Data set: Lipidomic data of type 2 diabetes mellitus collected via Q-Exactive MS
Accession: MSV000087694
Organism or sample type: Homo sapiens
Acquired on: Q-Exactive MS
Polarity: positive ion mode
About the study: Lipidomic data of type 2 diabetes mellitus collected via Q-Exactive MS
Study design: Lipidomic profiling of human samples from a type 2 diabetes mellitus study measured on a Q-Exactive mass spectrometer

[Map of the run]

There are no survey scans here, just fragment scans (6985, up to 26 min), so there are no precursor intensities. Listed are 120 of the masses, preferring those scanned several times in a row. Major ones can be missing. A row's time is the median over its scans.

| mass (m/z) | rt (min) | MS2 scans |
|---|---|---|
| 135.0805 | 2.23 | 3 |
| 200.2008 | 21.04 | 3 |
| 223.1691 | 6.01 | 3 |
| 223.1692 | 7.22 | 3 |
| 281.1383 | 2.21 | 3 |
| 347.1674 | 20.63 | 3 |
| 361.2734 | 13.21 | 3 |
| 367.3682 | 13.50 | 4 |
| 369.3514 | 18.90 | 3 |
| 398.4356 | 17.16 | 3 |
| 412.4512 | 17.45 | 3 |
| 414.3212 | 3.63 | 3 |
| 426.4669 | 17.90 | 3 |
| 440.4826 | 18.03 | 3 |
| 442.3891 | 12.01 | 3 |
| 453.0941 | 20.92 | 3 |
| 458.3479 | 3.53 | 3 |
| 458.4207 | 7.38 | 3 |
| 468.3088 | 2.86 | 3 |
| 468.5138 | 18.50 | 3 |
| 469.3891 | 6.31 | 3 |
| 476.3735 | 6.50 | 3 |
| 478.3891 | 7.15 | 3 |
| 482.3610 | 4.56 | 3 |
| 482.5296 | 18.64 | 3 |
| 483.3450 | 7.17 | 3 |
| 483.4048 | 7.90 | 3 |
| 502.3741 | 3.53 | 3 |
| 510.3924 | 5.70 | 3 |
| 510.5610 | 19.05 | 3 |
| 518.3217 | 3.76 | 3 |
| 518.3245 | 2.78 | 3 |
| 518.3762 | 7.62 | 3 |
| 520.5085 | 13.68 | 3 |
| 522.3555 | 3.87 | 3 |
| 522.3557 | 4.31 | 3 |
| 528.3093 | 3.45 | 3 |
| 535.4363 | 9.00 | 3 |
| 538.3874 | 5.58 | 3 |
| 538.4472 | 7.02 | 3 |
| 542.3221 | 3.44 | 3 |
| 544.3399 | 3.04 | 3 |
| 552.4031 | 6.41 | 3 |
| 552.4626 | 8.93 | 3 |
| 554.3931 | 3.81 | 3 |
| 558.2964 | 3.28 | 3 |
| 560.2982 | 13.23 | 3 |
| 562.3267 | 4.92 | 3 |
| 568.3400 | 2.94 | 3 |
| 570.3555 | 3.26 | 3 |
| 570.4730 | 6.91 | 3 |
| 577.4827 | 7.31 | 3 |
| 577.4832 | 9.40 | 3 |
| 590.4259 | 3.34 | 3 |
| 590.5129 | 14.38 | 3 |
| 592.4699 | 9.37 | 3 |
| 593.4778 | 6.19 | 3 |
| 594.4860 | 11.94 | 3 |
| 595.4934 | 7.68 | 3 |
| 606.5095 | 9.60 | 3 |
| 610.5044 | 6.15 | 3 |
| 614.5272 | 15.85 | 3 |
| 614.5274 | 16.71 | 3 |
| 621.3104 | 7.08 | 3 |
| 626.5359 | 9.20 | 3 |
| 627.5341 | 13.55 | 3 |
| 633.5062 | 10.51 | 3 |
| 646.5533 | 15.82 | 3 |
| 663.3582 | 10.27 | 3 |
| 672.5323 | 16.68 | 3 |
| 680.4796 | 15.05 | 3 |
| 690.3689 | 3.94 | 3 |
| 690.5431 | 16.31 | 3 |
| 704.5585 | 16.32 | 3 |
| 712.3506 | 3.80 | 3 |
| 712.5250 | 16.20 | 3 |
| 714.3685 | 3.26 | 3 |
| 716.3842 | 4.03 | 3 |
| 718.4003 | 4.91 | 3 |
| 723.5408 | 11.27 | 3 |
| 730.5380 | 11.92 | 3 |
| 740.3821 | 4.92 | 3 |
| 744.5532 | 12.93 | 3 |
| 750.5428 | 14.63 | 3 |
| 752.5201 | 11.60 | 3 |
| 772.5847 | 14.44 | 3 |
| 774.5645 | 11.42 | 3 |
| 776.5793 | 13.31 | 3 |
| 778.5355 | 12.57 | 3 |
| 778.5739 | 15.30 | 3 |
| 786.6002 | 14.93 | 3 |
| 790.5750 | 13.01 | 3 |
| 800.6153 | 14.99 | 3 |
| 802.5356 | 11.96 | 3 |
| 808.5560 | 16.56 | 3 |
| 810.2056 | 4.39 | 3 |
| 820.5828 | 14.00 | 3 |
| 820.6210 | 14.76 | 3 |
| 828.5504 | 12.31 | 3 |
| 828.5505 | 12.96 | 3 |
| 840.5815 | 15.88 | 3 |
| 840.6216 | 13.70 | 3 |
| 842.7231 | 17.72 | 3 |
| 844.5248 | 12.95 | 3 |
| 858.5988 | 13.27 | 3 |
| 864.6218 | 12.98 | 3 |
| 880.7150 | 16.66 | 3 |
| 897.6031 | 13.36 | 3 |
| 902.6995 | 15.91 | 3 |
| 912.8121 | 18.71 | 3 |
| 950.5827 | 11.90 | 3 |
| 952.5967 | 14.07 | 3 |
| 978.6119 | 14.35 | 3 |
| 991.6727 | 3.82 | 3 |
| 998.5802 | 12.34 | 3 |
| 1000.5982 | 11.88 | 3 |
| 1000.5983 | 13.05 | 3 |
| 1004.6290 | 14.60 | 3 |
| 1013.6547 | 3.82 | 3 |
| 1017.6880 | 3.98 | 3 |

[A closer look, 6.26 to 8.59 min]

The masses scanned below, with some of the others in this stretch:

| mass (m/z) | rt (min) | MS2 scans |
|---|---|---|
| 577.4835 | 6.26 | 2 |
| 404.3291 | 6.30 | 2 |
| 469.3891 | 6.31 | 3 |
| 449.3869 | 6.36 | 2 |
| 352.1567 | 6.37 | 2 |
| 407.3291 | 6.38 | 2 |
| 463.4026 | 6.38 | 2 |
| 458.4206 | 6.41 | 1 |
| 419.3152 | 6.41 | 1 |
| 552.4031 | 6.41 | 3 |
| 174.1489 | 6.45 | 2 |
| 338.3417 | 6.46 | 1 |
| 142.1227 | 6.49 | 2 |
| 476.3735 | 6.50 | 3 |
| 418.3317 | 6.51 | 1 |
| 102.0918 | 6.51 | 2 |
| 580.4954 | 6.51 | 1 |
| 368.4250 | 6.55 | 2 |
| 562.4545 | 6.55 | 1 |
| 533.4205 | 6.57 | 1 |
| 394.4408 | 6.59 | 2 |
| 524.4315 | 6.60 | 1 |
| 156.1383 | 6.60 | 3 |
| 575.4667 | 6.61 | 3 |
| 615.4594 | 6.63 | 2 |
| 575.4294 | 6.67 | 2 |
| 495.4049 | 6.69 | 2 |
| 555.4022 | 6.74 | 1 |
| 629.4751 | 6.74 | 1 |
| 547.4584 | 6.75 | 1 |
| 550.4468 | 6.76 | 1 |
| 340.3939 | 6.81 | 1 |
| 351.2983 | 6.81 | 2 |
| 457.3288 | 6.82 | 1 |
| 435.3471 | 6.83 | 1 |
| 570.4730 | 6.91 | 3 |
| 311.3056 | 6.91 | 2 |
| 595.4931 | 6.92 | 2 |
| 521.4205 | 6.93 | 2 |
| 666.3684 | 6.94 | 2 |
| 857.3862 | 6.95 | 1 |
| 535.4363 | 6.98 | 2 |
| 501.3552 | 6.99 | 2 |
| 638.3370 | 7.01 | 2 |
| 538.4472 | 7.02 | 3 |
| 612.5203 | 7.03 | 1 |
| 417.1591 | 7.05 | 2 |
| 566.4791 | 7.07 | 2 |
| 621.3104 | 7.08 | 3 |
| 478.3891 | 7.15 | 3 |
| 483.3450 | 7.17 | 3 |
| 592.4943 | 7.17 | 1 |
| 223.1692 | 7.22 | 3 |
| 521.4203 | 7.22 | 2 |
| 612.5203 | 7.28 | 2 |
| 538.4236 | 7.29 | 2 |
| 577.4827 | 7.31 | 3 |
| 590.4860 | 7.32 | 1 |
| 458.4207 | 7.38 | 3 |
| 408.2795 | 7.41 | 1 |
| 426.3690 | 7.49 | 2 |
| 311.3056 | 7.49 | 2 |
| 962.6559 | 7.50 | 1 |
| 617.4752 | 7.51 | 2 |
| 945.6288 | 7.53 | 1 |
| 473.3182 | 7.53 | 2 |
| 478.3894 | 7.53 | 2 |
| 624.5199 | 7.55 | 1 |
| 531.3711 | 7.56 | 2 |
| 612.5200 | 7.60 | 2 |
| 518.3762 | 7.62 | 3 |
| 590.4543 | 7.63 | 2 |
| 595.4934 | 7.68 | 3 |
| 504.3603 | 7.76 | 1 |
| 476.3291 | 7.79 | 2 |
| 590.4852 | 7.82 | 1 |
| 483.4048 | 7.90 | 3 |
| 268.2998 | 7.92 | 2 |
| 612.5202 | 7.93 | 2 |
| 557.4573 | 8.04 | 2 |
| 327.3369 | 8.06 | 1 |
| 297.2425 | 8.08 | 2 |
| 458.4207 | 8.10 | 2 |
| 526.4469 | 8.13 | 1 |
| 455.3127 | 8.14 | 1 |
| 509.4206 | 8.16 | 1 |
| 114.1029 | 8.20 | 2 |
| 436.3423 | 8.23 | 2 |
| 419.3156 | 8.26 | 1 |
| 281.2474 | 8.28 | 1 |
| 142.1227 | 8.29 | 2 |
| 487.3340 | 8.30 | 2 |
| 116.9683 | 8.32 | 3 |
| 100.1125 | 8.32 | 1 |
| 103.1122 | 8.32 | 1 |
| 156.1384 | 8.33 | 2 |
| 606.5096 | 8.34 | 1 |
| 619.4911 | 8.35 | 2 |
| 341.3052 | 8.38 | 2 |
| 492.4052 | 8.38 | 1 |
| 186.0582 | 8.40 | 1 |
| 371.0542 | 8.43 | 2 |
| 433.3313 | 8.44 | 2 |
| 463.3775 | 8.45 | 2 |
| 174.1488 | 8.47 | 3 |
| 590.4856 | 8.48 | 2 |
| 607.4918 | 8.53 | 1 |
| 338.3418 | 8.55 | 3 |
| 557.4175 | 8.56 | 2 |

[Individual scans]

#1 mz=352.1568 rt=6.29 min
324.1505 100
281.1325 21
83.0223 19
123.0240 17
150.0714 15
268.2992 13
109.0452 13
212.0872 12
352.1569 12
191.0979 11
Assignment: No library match. No confident formula.

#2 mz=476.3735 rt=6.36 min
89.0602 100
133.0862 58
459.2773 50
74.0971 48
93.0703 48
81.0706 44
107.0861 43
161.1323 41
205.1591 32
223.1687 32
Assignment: Ion formula probably C29H50NO4+. Estimated probability 0.74.
Peak formulas, by exact mass:
  205.1591 C14H21O+
  161.1323 C12H17+
  107.0861 C8H11+
  93.0703 C7H9+
  81.0706 C6H9+

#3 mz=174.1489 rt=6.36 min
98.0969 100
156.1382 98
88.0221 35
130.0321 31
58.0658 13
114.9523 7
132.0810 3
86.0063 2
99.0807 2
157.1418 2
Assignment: The ion is C9H20NO2+. Estimated probability 1.00.
Peak formulas, by exact mass:
  156.1382 C9H18NO+ (loss of H2O)
  98.0969 C6H12N+ (loss of C3H8O2)
  58.0658 C3H8N+ (loss of C6H12O2)

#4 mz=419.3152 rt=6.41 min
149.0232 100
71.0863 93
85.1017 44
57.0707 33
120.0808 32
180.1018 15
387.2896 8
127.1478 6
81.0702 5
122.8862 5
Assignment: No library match. No confident formula. Small ions: 120.0808 C8H10N+, 85.1017 C6H13+, 71.0863 C5H11+. Commonly read as 120.0808 (phenylalanine immonium), though other structures fit.

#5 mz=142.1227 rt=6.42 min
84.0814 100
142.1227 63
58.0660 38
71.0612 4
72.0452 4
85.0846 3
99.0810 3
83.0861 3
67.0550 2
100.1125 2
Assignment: Likely formula C8H15NO ([M+H]+, ion C8H16NO+). Estimated probability 0.72.
Peak formulas, by exact mass:
  142.1227 precursor
  84.0814 C5H10N+ (loss of C3H6O)
  58.0660 C3H8N+ (loss of C5H8O)

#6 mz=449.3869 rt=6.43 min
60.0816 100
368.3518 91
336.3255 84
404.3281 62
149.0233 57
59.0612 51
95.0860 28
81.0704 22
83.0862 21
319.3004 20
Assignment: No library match. No confident formula. Small ions: 95.0860 C7H11+, 83.0862 C6H11+, 81.0704 C6H9+.

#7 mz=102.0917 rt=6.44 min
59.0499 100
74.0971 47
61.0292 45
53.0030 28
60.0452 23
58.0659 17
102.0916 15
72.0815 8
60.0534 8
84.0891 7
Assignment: Ion formula probably C5H12NO+. May be an in-source fragment. Estimated probability 0.90.
Peak formulas, by exact mass:
  102.0916 precursor
  74.0971 C4H12N+ (loss of CO)
  72.0815 C4H10N+ (loss of CH2O)
  60.0452 C2H6NO+ (loss of C3H6)
  59.0499 C3H7O+ (loss of C2H5N)
  58.0659 C3H8N+ (loss of C2H4O)

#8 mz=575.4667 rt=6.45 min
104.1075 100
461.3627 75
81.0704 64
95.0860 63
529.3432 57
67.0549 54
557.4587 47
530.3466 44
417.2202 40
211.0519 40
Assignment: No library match. No confident formula. Neutral losses: H2O to 557.4587. Small ions: 104.1075 C5H14NO+, 95.0860 C7H11+, 81.0704 C6H9+, 67.0549 C5H7+. Commonly read as 104.1075 (choline), though other structures fit.

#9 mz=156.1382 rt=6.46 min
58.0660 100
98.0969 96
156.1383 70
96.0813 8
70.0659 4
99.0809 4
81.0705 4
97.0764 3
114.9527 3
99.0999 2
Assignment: [M+H]+ of C9H17NO; best candidate, uncertain: Triacetonamine, CC1(C)CC(=O)CC(C)(C)N1. Estimated probability 0.66.
Peak formulas, by exact mass:
  156.1383 precursor
  98.0969 C6H12N+ (loss of C3H6O)
  96.0813 C6H10N+ (loss of C3H8O)
  70.0659 C4H8N+ (loss of C5H10O)
  58.0660 C3H8N+ (loss of C6H10O)
Chance of each structure for C9H17NO [M+H]+:
  0.66 Triacetonamine, CC1(C)CC(=O)CC(C)(C)N1
  0.34 not listed

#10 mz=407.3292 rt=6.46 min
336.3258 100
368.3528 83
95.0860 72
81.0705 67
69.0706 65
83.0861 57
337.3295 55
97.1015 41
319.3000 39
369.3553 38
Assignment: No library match. No confident formula. Small ions: 97.1015 C7H13+, 95.0860 C7H11+, 83.0861 C6H11+, 81.0705 C6H9+, 69.0706 C5H9+.

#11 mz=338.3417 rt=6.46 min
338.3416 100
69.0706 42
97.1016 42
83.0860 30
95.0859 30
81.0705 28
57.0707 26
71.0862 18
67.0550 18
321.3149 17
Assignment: Likely formula C22H43NO ([M+H]+, ion C22H44NO+). Estimated probability 0.88. Likely class: Fatty Acyls.
Peak formulas, by exact mass:
  338.3416 precursor
  97.1016 C7H13+
  95.0859 C7H11+
  83.0860 C6H11+
  81.0705 C6H9+
  71.0862 C5H11+
  69.0706 C5H9+
  67.0550 C5H7+
  57.0707 C4H9+

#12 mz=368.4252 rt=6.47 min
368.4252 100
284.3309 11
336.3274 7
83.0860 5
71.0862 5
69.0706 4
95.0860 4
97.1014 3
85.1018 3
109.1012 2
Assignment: Likely formula C25H53N ([M+H]+, ion C25H54N+).

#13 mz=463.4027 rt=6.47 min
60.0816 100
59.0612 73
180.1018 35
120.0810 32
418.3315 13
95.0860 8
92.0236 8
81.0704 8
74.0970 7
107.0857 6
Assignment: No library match. No confident formula. Small ions: 120.0810 C8H10N+, 107.0857 C8H11+, 95.0860 C7H11+, 81.0704 C6H9+, 74.0970 C4H12N+. Commonly read as 120.0810 (phenylalanine immonium), though other structures fit.

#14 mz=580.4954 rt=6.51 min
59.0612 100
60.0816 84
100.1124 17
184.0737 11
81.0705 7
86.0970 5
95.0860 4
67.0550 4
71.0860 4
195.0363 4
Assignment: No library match. No confident formula. Small ions: 100.1124 C6H14N+, 81.0705 C6H9+.

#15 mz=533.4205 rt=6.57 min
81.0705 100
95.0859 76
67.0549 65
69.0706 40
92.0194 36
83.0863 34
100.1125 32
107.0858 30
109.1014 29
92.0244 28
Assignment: Ion formula probably C33H57O5+. Estimated probability 0.85.
Peak formulas, by exact mass:
  109.1014 C8H13+
  107.0858 C8H11+
  95.0859 C7H11+
  83.0863 C6H11+
  81.0705 C6H9+
  69.0706 C5H9+
  67.0549 C5H7+

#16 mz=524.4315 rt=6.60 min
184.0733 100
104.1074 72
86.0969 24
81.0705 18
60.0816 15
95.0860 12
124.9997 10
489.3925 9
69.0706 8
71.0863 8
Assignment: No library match. No confident formula. Small ions: 104.1074 C5H14NO+, 95.0860 C7H11+, 86.0969 C5H12N+, 81.0705 C6H9+, 71.0863 C5H11+, 69.0706 C5H9+. Commonly read as 104.1074 (choline), though other structures fit.

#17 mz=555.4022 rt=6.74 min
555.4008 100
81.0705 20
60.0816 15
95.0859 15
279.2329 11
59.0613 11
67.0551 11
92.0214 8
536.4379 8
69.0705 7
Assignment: Likely formula C33H56O5 ([M+Na]+, ion C33H56NaO5+). Another ion of the same compound would help confirm this. Estimated probability 0.72.
Peak formulas, by exact mass:
  555.4008 precursor
  279.2329 C18H31O2+
  95.0859 C7H11+
  81.0705 C6H9+
  69.0705 C5H9+
  67.0551 C5H7+

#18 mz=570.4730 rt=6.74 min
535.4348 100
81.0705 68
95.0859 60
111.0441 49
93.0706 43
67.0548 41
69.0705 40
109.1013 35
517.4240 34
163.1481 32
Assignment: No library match. No confident formula. Small ions: 111.0441 C6H7O2+, 109.1013 C8H13+, 95.0859 C7H11+, 93.0706 C7H9+, 81.0705 C6H9+, 69.0705 C5H9+, 67.0548 C5H7+.

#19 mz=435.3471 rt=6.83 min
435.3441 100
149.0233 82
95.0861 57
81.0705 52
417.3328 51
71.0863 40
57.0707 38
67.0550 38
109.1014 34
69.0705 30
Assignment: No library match. No confident formula. Small ions: 109.1014 C8H13+, 95.0861 C7H11+, 81.0705 C6H9+, 71.0863 C5H11+, 69.0705 C5H9+, 67.0550 C5H7+.

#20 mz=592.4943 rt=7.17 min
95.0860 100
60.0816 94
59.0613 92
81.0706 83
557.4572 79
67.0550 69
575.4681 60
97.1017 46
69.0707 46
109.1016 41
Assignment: Ion formula probably C36H66NO5+. Estimated probability 0.77.
Peak formulas, by exact mass:
  575.4681 C36H63O5+ (loss of NH3)
  557.4572 C36H61O4+ (loss of H2O + NH3)
  109.1016 C8H13+
  97.1017 C7H13+
  95.0860 C7H11+
  81.0706 C6H9+
  69.0707 C5H9+
  67.0550 C5H7+

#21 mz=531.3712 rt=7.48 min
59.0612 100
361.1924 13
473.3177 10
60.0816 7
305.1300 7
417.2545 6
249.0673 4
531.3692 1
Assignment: Ion formula probably C31H52N2O3P+. Another ion of the same compound would help confirm this. Estimated probability 0.50.
Peak formulas, by exact mass:
  531.3692 precursor
  60.0816 C3H10N+
  59.0612 C2H7N2+

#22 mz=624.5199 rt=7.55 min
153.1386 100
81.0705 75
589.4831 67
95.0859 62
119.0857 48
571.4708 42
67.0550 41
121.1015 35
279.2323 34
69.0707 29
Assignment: Likely formula C37H66O6 ([M+NH4]+, ion C37H70NO6+). Estimated probability 0.75.
Peak formulas, by exact mass:
  589.4831 C37H65O5+ (loss of H2O + NH3)
  279.2323 C18H31O2+
  121.1015 C9H13+
  119.0857 C9H11+
  95.0859 C7H11+
  81.0705 C6H9+
  69.0707 C5H9+
  67.0550 C5H7+
Chance of each structure for C37H66O6 [M+NH4]+:
  0.05 Membranacin, CCCCCCCCCCC(O)C1CCC(C2CCC(C(O)CCCCCCCCCCCCC3=CC(C)OC3=O)O2)O1
  0.04 muricin I, CCCCCC=CCCC(O)C(O)CCCCC(O)C1CCC(CCCCCCCCCCCCC2=CC(C)OC2=O)O1
  0.91 not listed

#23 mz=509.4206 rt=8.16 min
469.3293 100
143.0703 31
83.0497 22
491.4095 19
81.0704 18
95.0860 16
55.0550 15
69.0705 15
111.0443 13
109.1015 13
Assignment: Ion formula probably C31H57O5+. Another ion of the same compound would help confirm this. Estimated probability 0.65.
Peak formulas, by exact mass:
  491.4095 C31H55O4+ (loss of H2O)
  143.0703 C7H11O3+
  111.0443 C6H7O2+
  109.1015 C8H13+
  95.0860 C7H11+
  83.0497 C5H7O+
  81.0704 C6H9+
  69.0705 C5H9+
  55.0550 C4H7+

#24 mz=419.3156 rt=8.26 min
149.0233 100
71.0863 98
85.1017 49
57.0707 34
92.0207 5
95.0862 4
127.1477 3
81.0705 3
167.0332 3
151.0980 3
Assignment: Likely formula C26H42O4 ([M+H]+, ion C26H43O4+). Estimated probability 0.98. Likely class: Benzene and substituted derivatives.
Peak formulas, by exact mass:
  149.0233 C8H5O3+
  85.1017 C6H13+
  71.0863 C5H11+
  57.0707 C4H9+

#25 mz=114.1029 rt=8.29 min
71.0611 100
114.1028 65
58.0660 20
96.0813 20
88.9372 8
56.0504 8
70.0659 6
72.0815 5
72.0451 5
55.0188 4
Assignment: Likely formula C5H11N3 ([M+H]+, ion C5H12N3+). Estimated probability 0.73.
Peak formulas, by exact mass:
  114.1028 precursor
  72.0815 C4H10N+ (loss of CH2N2)
  71.0611 C3H7N2+ (loss of C2H5N)
  70.0659 C4H8N+ (loss of CH4N2)
  58.0660 C3H8N+ (loss of C2H4N2)
  56.0504 C3H6N+ (loss of C2H6N2)

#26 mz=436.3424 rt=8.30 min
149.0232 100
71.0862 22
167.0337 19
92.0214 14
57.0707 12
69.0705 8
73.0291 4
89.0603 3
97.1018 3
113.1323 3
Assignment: Likely formula C26H42O4 ([M+NH4]+, ion C26H46NO4+). Estimated probability 0.89. Likely class: Benzene and substituted derivatives.
Peak formulas, by exact mass:
  167.0337 C8H7O4+
  149.0232 C8H5O3+
  71.0862 C5H11+
  69.0705 C5H9+
  57.0707 C4H9+
Chance of each structure for C26H42O4 [M+NH4]+:
  0.11 Dinonyl phthalate, CCCCCCCCCOC(=O)c1ccccc1C(=O)OCCCCCCCCC
  0.05 Octyl decyl phthalate, CCCCCCCCCCOC(=O)c1ccccc1C(=O)OCCCCCCCC
  0.04 1-O-heptyl 2-O-undecyl benzene-1,2-dicarboxylate, CCCCCCCCCCCOC(=O)c1ccccc1C(=O)OCCCCCCC
  0.03 bis(2-ethylheptyl) benzene-1,2-dicarboxylate, CCCCCC(CC)COC(=O)c1ccccc1C(=O)OCC(CC)CCCCC
  0.77 not listed

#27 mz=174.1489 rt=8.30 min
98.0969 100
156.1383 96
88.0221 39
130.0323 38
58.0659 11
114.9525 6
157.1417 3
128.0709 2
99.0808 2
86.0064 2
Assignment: The ion is C9H20NO2+. Estimated probability 1.00.
Peak formulas, by exact mass:
  156.1383 C9H18NO+ (loss of H2O)
  98.0969 C6H12N+ (loss of C3H8O2)
  58.0659 C3H8N+ (loss of C6H12O2)

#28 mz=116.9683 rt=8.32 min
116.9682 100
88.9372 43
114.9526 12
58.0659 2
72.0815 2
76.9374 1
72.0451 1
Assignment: Likely inorganic or metal-containing ion. Estimated probability 0.80.

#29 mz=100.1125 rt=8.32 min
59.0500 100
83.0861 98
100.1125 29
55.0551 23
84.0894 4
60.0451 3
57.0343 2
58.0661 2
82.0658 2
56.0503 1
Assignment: The ion is C6H14N+. Estimated probability 0.97.
Peak formulas, by exact mass:
  100.1125 precursor
  83.0861 C6H11+ (loss of NH3)
  55.0551 C4H7+ (loss of C2H7N)

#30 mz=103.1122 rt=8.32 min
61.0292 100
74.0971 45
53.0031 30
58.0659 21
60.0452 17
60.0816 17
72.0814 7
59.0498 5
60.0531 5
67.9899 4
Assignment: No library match. No confident formula. Small ions: 74.0971 C4H12N+, 72.0814 C4H10N+, 59.0498 C3H7O+.

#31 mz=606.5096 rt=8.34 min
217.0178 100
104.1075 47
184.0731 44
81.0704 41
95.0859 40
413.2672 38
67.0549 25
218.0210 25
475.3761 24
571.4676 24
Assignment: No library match. No confident formula. Small ions: 104.1075 C5H14NO+, 95.0859 C7H11+, 81.0704 C6H9+, 67.0549 C5H7+. Commonly read as 104.1075 (choline), though other structures fit.

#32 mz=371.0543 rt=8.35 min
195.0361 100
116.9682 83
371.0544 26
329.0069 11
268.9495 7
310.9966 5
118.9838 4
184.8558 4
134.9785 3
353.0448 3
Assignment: Likely metal adduct ion. Estimated probability 0.78.

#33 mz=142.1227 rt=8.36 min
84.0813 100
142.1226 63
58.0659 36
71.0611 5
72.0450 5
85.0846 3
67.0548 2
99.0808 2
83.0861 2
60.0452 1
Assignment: Likely formula C8H15NO ([M+H]+, ion C8H16NO+). Estimated probability 0.72.
Peak formulas, by exact mass:
  142.1226 precursor
  84.0813 C5H10N+ (loss of C3H6O)
  72.0450 C3H6NO+ (loss of C5H10)
  58.0659 C3H8N+ (loss of C5H8O)

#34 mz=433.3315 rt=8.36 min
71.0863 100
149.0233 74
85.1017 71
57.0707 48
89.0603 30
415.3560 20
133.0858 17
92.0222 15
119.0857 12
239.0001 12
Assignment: Likely formula C27H44O4 ([M+H]+, ion C27H45O4+). Estimated probability 0.74.
Peak formulas, by exact mass:
  149.0233 C8H5O3+
  119.0857 C9H11+
  85.1017 C6H13+
  71.0863 C5H11+
  57.0707 C4H9+

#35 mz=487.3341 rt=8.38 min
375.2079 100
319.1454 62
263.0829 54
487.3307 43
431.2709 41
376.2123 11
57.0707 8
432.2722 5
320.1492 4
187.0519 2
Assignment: Likely formula C30H47O3P ([M+H]+, ion C30H48O3P+).

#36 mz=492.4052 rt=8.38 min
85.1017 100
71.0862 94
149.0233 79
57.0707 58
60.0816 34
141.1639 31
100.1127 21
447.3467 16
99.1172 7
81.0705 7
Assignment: Ion formula probably C30H54NO4+. Estimated probability 0.82.
Peak formulas, by exact mass:
  149.0233 C8H5O3+
  141.1639 C10H21+
  99.1172 C7H15+
  85.1017 C6H13+
  81.0705 C6H9+
  71.0862 C5H11+
  57.0707 C4H9+

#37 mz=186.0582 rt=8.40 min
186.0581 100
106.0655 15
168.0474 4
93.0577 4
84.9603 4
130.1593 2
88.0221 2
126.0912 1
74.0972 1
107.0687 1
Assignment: Ion formula probably C8H12NO2S+. Estimated probability 0.62.
Peak formulas, by exact mass:
  186.0581 precursor
  168.0474 C8H10NOS+ (loss of H2O)
  126.0912 C7H12NO+ (loss of COS)
  106.0655 C7H8N+ (loss of CH4O2S)
  93.0577 C6H7N+•
  88.0221 C3H6NS+ (loss of C5H6O2)

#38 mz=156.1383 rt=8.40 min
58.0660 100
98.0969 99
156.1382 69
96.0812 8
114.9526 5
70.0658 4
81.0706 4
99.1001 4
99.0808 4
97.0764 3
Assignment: [M+H]+ of C9H17NO; best candidate, uncertain: Triacetonamine, CC1(C)CC(=O)CC(C)(C)N1. Estimated probability 0.66.
Peak formulas, by exact mass:
  156.1382 precursor
  98.0969 C6H12N+ (loss of C3H6O)
  96.0812 C6H10N+ (loss of C3H8O)
  81.0706 C6H9+ (loss of C3H9NO)
  70.0658 C4H8N+ (loss of C5H10O)
  58.0660 C3H8N+ (loss of C6H10O)
Chance of each structure for C9H17NO [M+H]+:
  0.66 Triacetonamine, CC1(C)CC(=O)CC(C)(C)N1
  0.34 not listed

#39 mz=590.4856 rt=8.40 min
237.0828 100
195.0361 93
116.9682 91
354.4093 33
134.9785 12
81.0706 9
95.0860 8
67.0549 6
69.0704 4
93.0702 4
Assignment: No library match. No confident formula. Small ions: 95.0860 C7H11+, 81.0706 C6H9+, 67.0549 C5H7+.

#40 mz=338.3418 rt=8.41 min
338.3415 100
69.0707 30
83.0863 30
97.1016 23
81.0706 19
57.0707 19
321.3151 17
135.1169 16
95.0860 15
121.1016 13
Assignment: Tentatively the lipid FA 22:1 amide (C22H43NO, [M+H]+). Estimated probability 0.56.
Peak formulas, by exact mass:
  338.3415 precursor
  135.1169 C10H15+
  121.1016 C9H13+
  97.1016 C7H13+
  95.0860 C7H11+
  83.0863 C6H11+
  81.0706 C6H9+
  69.0707 C5H9+
  57.0707 C4H9+

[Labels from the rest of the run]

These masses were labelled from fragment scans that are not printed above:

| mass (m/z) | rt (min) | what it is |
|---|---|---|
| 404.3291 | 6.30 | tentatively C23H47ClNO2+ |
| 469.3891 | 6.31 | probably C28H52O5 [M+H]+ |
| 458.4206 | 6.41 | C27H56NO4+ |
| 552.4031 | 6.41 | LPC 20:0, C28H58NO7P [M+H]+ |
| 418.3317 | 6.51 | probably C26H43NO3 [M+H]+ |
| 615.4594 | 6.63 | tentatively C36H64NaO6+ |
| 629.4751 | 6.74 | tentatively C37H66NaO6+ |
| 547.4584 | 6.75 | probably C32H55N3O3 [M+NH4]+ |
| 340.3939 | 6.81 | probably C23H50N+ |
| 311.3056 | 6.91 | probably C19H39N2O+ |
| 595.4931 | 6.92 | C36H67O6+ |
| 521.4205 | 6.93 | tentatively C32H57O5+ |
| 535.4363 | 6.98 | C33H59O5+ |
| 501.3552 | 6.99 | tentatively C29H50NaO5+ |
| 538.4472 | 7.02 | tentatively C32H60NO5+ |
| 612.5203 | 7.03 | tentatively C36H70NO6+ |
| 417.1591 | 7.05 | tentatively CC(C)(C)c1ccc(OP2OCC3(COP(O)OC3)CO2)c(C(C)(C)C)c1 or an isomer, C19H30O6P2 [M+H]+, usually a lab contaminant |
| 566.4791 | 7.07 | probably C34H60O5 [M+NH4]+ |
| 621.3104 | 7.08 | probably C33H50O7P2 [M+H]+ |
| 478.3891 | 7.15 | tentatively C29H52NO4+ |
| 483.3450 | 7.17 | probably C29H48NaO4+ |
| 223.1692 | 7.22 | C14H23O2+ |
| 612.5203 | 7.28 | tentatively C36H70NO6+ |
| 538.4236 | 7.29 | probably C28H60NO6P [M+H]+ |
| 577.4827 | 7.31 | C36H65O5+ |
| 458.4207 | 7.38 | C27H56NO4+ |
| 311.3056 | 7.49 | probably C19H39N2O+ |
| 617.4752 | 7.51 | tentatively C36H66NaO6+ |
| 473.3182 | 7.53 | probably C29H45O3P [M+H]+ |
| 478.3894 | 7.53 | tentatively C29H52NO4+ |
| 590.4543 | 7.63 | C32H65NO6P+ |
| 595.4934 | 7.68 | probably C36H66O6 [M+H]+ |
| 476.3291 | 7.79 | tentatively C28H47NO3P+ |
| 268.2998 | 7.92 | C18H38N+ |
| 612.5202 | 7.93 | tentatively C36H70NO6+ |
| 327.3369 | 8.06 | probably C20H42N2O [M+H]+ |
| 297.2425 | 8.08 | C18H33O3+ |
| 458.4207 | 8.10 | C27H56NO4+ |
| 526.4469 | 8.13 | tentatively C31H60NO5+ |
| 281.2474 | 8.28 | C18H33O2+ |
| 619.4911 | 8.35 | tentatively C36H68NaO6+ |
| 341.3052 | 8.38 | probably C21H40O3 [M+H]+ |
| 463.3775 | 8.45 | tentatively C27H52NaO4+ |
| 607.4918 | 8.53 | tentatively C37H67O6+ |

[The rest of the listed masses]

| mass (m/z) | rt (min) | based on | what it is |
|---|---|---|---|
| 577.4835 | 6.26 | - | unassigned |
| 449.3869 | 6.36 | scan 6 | unassigned |
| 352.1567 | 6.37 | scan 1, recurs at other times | unassigned (perhaps background, or a peak's tail) |
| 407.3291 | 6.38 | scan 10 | unassigned |
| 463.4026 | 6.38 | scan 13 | unassigned |
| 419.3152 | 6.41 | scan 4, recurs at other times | unassigned (perhaps background, or a peak's tail) |
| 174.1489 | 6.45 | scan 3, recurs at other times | C9H20NO2+ (perhaps background, or a peak's tail) |
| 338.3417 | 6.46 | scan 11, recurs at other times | probably C22H43NO [M+H]+ (perhaps background, or a peak's tail) |
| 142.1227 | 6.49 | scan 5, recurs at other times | probably C8H15NO [M+H]+ (perhaps background, or a peak's tail) |
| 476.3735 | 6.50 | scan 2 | tentatively C29H50NO4+ |
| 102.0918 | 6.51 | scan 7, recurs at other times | tentatively C5H12NO+ (perhaps background, or a peak's tail) |
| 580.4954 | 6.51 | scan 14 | unassigned |
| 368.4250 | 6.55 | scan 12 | probably C25H53N [M+H]+ |
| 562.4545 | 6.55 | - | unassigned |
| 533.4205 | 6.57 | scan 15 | tentatively C33H57O5+ |
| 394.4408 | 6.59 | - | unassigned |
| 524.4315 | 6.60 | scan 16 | unassigned |
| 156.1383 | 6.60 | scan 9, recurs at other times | tentatively Triacetonamine, C9H17NO [M+H]+, usually a lab contaminant (perhaps background, or a peak's tail) |
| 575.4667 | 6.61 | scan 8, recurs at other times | unassigned (perhaps background, or a peak's tail) |
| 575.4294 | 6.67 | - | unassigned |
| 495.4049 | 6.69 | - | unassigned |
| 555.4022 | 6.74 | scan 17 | probably C33H56O5 [M+Na]+ |
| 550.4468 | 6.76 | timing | probably [M+NH4]+ of the molecule that gives 555.4022 (C33H56O5) |
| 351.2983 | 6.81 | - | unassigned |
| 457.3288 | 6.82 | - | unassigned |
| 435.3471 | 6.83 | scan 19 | unassigned |
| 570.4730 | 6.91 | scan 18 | unassigned |
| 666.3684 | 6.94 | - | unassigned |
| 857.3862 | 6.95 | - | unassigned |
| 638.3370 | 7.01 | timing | probably [M+NH4]+ of the molecule that gives 621.3104 (C33H50O7P2) |
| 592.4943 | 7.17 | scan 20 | tentatively C36H66NO5+ |
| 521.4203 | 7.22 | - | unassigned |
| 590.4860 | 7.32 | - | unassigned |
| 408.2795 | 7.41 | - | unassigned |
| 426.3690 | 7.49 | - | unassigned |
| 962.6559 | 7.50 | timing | probably [2M+NH4]+ of the molecule that gives 473.3182 (C29H45O3P) |
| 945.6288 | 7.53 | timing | probably [2M+H]+ of the molecule that gives 473.3182 (C29H45O3P) |
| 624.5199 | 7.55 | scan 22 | probably C37H66O6 [M+NH4]+ |
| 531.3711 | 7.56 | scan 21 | tentatively C31H52N2O3P+ |
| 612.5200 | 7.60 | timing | probably [M+NH4]+ of the molecule that gives 595.4934 (C36H66O6) |
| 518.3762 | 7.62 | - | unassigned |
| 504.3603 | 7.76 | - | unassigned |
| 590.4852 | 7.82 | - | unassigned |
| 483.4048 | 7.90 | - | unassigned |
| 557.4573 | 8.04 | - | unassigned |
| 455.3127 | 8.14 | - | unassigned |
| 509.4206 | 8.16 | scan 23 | tentatively C31H57O5+ |
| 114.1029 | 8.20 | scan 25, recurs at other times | probably C5H11N3 [M+H]+ (perhaps background, or a peak's tail) |
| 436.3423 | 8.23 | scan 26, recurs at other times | probably C26H42O4 [M+NH4]+ (perhaps background, or a peak's tail) |
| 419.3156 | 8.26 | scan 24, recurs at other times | probably C26H42O4 [M+H]+ (perhaps background, or a peak's tail) |
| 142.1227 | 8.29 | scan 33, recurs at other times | probably C8H15NO [M+H]+ (perhaps background, or a peak's tail) |
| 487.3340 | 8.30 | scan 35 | probably C30H47O3P [M+H]+ |
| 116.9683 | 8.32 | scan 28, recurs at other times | probably an inorganic or metal-containing ion (perhaps background, or a peak's tail) |
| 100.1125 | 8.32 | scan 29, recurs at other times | C6H14N+ (perhaps background, or a peak's tail) |
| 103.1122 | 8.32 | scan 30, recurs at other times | unassigned (perhaps background, or a peak's tail) |
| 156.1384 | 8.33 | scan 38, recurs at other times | tentatively Triacetonamine, C9H17NO [M+H]+, usually a lab contaminant (perhaps background, or a peak's tail) |
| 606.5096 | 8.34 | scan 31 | unassigned |
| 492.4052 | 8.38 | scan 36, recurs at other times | tentatively C30H54NO4+ (perhaps background, or a peak's tail) |
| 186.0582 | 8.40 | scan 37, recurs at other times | tentatively C8H12NO2S+ (perhaps background, or a peak's tail) |
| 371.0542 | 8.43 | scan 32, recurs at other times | probably a metal adduct ion (perhaps background, or a peak's tail) |
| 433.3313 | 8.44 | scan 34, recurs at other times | probably C27H44O4 [M+H]+ (perhaps background, or a peak's tail) |
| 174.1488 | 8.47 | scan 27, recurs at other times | C9H20NO2+ (perhaps background, or a peak's tail) |
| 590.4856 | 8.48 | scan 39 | unassigned |
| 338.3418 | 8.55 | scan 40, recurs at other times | tentatively FA 22:1 amide, C22H43NO [M+H]+, usually a lab contaminant (perhaps background, or a peak's tail) |
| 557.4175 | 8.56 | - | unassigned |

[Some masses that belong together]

- At 6.74 min, 2 masses probably come from one molecule, C33H56O5: 555.4022 [M+Na]+ and 550.4468 [M+NH4]+.
- At 7.08 min, 2 masses probably come from one molecule, C33H50O7P2: 621.3104 [M+H]+ and 638.3370 [M+NH4]+.
- At 7.53 min, 3 masses probably come from one molecule, C29H45O3P: 473.3182 [M+H]+, 945.6288 [2M+H]+ and 962.6559 [2M+NH4]+.
- At 7.68 min, 2 masses probably come from one molecule, C36H66O6: 595.4934 [M+H]+ and 612.5200 [M+NH4]+.